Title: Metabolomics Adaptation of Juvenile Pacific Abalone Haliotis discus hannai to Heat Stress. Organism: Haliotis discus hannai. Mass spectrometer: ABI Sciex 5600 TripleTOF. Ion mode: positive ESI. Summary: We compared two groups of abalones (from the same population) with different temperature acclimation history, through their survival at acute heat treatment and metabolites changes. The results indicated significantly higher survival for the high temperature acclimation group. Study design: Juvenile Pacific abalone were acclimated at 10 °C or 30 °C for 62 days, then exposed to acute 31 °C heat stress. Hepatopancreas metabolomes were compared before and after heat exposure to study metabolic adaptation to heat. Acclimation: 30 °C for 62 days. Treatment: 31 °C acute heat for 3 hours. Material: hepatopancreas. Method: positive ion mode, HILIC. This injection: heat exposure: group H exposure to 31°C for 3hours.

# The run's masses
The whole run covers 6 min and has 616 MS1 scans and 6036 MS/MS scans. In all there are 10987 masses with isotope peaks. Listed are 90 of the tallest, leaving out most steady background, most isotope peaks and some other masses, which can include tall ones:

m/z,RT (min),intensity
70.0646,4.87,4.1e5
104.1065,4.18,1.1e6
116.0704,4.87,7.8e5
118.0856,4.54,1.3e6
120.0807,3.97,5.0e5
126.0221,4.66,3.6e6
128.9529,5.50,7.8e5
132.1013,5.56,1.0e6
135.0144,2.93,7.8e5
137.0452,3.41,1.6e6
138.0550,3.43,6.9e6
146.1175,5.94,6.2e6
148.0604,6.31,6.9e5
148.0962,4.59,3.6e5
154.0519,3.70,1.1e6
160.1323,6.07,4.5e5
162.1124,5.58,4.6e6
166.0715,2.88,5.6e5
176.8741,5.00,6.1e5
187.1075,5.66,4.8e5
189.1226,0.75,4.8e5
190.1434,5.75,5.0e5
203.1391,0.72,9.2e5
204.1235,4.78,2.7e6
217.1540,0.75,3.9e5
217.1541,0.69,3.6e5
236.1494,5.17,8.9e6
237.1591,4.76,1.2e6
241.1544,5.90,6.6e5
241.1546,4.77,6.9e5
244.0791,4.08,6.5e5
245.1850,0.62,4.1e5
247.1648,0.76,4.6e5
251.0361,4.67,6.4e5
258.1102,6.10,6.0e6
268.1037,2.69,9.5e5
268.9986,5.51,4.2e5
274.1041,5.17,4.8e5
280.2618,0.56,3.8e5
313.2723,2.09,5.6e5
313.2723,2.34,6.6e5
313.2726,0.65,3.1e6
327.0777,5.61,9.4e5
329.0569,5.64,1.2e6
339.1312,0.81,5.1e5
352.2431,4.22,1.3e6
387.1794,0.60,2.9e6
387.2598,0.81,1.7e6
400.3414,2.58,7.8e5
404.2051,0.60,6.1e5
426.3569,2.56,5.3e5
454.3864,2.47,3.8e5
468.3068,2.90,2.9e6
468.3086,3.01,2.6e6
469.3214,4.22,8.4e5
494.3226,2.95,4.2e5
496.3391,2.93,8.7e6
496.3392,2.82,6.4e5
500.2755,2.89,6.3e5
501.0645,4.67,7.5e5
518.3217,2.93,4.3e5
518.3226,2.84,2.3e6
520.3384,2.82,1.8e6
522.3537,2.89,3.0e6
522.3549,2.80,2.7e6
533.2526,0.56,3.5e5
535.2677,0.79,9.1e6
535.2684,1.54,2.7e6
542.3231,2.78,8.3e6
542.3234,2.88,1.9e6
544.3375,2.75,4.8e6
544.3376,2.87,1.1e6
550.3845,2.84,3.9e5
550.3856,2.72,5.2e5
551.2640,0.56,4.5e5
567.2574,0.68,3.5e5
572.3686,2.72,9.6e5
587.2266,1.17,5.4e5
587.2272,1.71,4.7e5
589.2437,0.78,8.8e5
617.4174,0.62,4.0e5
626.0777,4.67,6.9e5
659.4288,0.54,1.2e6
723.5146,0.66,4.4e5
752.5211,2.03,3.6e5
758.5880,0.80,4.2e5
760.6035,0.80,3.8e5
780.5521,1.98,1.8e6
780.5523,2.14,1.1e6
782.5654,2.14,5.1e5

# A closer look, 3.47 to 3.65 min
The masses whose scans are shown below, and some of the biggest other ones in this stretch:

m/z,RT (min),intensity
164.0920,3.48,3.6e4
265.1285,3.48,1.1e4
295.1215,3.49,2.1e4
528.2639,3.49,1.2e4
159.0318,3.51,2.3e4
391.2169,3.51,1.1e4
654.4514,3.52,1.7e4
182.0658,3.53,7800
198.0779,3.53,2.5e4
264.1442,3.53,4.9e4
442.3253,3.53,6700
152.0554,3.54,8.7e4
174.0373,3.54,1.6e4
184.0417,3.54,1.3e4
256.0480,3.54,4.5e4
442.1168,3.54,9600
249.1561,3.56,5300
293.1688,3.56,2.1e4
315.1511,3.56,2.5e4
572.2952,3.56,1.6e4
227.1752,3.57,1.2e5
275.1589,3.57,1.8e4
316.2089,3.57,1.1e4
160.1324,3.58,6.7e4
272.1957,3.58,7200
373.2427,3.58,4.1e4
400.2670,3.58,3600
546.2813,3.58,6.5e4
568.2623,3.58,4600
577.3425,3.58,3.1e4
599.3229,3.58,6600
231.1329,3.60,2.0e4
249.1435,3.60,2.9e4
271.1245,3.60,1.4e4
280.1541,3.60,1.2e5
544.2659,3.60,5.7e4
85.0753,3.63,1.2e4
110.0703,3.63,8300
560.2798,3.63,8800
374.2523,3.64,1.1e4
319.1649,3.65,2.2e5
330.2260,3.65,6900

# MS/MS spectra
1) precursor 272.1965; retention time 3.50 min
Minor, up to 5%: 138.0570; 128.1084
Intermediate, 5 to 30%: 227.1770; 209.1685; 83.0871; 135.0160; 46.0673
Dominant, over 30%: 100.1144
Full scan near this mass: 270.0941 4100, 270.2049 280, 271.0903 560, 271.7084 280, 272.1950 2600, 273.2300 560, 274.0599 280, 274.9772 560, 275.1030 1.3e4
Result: Candidate ion formulas, none certain: C13H26N3O3+ 0.56. The first would be C13H25N3O3 as [M+H]+. If C13H26N3O3+: assigned ions: 227.1770 C12H23N2O2+, 209.1685 C12H21N2O+, 138.0570 C7H8NO2+, 128.1084 C7H14NO+, 100.1144 C6H14N+, 83.0871 C6H11+. Mass differences fit CH3NO to 227.1770.

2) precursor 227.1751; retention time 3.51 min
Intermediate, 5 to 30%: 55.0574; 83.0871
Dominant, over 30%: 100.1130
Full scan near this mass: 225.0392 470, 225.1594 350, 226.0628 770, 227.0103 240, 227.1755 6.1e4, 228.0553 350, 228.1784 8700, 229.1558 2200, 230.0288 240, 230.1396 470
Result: Ion formula C12H23N2O2+; adduct and structure open. (p = 0.99).
Ranked candidates for C12H22N2O2 [M+H]+:
1,8-diazacyclotetradecane-2,7-dione, O=C1CCCCC(=O)NCCCCCCN1: 0.28
something else: 0.72
Annotated peaks:
83.0871 C6H11+
100.1130 C6H14N+

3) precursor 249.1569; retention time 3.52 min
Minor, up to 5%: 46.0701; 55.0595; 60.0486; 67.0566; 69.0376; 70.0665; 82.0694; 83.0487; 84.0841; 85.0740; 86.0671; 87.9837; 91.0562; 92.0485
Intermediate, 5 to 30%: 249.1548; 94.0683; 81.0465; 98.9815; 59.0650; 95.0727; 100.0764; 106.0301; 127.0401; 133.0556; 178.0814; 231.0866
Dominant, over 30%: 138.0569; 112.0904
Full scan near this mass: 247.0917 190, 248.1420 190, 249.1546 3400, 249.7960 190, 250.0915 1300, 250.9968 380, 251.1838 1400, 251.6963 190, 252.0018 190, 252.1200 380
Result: Ion formula C12H22N2NaO2+; adduct and structure open. Another ion of the same compound would help confirm this. (p = 0.97).
Annotated peaks:
70.0665 C4H8N+
81.0465 C4H5N2+
91.0562 C7H7+
92.0485 C4H7NNa+
100.0764 C5H10NO+
106.0301 C6H4NO+
138.0569 C7H8NO2+

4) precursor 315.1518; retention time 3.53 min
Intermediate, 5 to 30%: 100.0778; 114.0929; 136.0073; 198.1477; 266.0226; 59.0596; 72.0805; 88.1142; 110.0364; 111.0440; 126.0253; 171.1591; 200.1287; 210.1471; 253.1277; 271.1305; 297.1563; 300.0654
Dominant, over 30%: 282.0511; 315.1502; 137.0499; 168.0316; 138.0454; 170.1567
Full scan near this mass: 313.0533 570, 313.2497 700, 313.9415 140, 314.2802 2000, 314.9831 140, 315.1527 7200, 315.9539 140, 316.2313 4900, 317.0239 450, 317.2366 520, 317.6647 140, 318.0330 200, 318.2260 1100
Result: By mass alone: 170.1567 C10H20NO+, 100.0778 C5H10NO+, 88.1142 C5H14N+, 72.0805 C4H10N+, 59.0596 C2H7N2+.

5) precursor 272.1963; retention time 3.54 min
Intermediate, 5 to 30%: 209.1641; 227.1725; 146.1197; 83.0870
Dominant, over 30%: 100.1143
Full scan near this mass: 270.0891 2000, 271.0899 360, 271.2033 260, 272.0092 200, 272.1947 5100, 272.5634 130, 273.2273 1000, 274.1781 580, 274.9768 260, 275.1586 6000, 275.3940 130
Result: Candidate ion formulas, none certain: C13H26N3O3+ 0.14. By mass alone: 100.1143 C6H14N+, 83.0870 C6H11+.

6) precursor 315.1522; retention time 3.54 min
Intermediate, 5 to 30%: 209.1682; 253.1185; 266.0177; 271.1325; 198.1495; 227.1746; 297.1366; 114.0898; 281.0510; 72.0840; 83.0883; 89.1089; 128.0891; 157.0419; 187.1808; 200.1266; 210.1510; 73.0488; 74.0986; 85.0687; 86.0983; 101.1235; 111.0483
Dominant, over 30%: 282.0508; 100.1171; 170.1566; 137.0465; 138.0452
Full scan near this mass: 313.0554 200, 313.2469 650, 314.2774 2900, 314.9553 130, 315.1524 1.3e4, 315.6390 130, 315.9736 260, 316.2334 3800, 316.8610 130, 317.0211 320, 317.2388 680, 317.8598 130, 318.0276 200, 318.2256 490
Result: By mass alone: 170.1566 C10H20NO+, 89.1089 C4H13N2+, 86.0983 C5H12N+.

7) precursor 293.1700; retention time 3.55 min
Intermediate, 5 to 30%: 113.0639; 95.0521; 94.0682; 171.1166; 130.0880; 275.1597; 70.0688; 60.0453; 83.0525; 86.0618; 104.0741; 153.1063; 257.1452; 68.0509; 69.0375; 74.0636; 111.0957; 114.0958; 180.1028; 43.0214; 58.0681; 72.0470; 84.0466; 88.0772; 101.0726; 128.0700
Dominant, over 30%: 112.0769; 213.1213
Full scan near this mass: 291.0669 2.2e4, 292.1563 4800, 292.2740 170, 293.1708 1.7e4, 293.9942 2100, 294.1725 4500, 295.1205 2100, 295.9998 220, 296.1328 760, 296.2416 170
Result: By mass alone: 101.0726 C4H9N2O+, 88.0772 C4H10NO+, 86.0618 C4H8NO+, 84.0466 C4H6NO+, 68.0509 C4H6N+, 60.0453 C2H6NO+.

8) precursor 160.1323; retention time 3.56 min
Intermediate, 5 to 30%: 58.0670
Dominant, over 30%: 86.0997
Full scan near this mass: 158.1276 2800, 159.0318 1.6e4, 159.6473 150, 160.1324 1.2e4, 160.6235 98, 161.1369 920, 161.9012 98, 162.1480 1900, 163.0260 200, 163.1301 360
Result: Tentative composition C8H18NO2+. This scan alone may not settle the call. Some main peaks are unassigned, so the spectrum may be mixed.

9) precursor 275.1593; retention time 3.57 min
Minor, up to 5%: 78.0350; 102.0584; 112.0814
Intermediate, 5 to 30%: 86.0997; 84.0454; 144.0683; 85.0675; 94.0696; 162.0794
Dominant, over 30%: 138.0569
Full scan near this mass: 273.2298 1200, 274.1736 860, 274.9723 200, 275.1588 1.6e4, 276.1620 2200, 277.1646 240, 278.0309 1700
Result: Tentative composition C12H23N2O5+. Another ion of the same compound would help confirm this. (p = 0.76).
Annotated peaks:
78.0350 C5H4N+
84.0454 C4H6NO+
138.0569 C7H8NO2+

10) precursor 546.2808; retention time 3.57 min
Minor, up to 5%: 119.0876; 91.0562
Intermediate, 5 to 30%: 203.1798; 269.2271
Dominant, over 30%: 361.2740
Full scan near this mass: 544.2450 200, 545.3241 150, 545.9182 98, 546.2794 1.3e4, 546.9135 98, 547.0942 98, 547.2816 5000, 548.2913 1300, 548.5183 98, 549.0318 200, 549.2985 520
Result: Ion formula C26H45NO9P+; adduct and structure open. (p = 0.99).
Annotated peaks:
91.0562 C7H7+
119.0876 C9H11+
203.1798 C15H23+
269.2271 C20H29+
361.2740 C23H37O3+

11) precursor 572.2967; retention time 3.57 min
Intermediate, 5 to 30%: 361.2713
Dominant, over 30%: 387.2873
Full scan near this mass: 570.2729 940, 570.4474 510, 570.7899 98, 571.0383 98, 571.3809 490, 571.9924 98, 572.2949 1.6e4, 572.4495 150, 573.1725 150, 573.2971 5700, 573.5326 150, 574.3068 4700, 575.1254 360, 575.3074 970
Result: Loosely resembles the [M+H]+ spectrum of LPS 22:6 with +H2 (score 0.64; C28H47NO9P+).

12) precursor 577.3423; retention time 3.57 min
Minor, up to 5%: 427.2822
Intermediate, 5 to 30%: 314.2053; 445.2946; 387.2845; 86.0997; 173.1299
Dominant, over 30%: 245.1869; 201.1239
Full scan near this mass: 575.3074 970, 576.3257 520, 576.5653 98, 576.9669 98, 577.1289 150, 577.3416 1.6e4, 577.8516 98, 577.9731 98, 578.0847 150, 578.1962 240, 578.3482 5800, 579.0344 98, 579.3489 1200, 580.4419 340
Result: Ion C26H49N4O10+, likely [M+H]+ of C26H48N4O10; structure open. (p = 0.89).
Annotated peaks:
173.1299 C8H17N2O2+
201.1239 C9H17N2O3+
245.1869 C12H25N2O3+

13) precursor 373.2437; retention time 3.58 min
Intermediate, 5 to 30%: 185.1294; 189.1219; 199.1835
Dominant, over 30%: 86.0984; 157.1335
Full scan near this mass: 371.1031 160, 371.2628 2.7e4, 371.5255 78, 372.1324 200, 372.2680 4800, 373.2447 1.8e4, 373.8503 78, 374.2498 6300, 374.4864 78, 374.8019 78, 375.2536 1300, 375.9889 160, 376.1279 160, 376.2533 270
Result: Ion C17H33N4O5+, likely [M+H]+ of C17H32N4O5; structure open. (p = 0.97).
Annotated peaks:
86.0984 C5H12N+
157.1335 C8H17N2O+
185.1294 C9H17N2O2+
199.1835 C11H23N2O+

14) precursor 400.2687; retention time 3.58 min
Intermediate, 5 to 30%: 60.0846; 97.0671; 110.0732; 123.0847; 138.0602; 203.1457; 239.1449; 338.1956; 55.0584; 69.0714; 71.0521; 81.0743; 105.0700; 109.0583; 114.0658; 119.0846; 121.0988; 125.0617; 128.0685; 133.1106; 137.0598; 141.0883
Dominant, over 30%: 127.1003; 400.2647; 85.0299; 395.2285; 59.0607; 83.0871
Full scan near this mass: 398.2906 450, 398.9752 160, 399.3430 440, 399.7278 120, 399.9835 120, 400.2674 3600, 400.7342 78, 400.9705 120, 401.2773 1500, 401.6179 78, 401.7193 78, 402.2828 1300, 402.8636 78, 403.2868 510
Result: By mass alone: 114.0658 C4H8N3O+, 97.0671 C6H9O+, 85.0299 C4H5O2+, 83.0871 C6H11+, 69.0714 C5H9+, 59.0607 C2H7N2+.

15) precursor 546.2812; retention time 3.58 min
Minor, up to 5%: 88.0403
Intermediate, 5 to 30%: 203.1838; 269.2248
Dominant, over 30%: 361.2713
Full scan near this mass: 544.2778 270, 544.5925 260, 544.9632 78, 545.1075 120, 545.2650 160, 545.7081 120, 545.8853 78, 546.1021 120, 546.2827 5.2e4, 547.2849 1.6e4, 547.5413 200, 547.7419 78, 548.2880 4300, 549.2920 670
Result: Ion formula C26H45NO9P+; adduct and structure open. (p = 0.99).
Annotated peaks:
88.0403 C3H6NO2+

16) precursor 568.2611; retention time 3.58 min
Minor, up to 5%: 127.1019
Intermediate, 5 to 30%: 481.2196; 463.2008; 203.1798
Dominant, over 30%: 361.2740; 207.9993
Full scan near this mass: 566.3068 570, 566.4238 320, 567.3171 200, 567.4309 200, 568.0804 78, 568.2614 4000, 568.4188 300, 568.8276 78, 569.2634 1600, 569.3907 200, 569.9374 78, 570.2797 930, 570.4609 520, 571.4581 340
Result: Probably LPS 20:4, C26H44NO9P, as [M+Na]+. Another ion of the same compound would help confirm this. (p = 0.86).
Annotated peaks:
207.9993 C3H8NNaO6P+

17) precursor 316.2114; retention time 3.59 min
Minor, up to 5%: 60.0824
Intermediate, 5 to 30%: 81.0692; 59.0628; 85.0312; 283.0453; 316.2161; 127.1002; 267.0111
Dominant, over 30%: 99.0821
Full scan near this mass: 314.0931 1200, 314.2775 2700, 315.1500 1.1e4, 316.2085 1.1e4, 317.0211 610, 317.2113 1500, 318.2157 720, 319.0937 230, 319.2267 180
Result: Candidate ion formulas, none certain: C16H30NO5+ 0.35.

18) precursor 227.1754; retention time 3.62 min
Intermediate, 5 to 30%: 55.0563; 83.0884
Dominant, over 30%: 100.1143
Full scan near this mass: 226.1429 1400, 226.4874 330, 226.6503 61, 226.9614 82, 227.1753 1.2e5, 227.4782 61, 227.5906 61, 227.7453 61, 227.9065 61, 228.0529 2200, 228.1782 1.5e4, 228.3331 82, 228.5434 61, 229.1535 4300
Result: Ion C12H23N2O2+, likely [M+H]+ of C12H22N2O2; structure open. (p = 0.81).
Annotated peaks:
100.1143 C6H14N+

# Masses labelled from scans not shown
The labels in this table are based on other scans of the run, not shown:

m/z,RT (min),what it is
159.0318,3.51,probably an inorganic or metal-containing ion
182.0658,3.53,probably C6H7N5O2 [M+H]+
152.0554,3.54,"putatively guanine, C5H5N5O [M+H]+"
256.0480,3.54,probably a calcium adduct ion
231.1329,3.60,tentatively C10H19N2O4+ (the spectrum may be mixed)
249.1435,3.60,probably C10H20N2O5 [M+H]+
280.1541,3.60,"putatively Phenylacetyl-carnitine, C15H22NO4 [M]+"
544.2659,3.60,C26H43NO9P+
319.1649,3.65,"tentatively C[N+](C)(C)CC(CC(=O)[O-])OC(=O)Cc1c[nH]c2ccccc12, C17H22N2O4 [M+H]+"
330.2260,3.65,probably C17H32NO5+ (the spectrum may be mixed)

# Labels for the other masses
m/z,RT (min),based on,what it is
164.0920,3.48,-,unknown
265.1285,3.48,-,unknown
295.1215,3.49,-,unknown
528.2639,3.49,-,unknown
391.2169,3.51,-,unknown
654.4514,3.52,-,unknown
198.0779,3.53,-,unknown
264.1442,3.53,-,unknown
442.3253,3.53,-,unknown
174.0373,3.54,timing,probably [M+Na]+ of the molecule that gives 152.0554 (putatively guanine)
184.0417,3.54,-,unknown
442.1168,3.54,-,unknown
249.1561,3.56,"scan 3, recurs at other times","probably C12H22N2NaO2+ (perhaps background, or a peak's tail)"
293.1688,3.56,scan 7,unknown
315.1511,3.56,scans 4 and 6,unknown
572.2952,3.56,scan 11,unknown
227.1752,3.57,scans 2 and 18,probably C12H22N2O2 [M+H]+
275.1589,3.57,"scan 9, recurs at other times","tentatively C12H23N2O5+ (perhaps background, or a peak's tail)"
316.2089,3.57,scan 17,unknown
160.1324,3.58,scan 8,tentatively C8H18NO2+ (the spectrum may be mixed)
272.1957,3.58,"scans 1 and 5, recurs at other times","unknown (perhaps background, or a peak's tail)"
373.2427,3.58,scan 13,probably C17H32N4O5 [M+H]+
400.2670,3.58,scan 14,unknown
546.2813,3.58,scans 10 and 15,C26H45NO9P+
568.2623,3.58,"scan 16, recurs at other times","likely LPS 20:4, C26H44NO9P [M+Na]+ (perhaps background, or a peak's tail)"
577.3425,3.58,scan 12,probably C26H48N4O10 [M+H]+
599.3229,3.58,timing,probably [M+Na]+ of the molecule that gives 577.3425 (C26H48N4O10)
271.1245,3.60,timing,probably [M+Na]+ of the molecule that gives 249.1435 (C10H20N2O5)
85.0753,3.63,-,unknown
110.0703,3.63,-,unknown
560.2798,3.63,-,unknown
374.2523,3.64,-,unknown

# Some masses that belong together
- At 3.54 min, 2 masses probably come from one molecule, putatively guanine (C5H5N5O): 152.0554 [M+H]+ and 174.0373 [M+Na]+.
- At 3.58 min, 2 masses probably come from one molecule, C26H48N4O10: 577.3425 [M+H]+ and 599.3229 [M+Na]+.
- At 3.60 min, 2 masses probably come from one molecule, C10H20N2O5: 249.1435 [M+H]+ and 271.1245 [M+Na]+.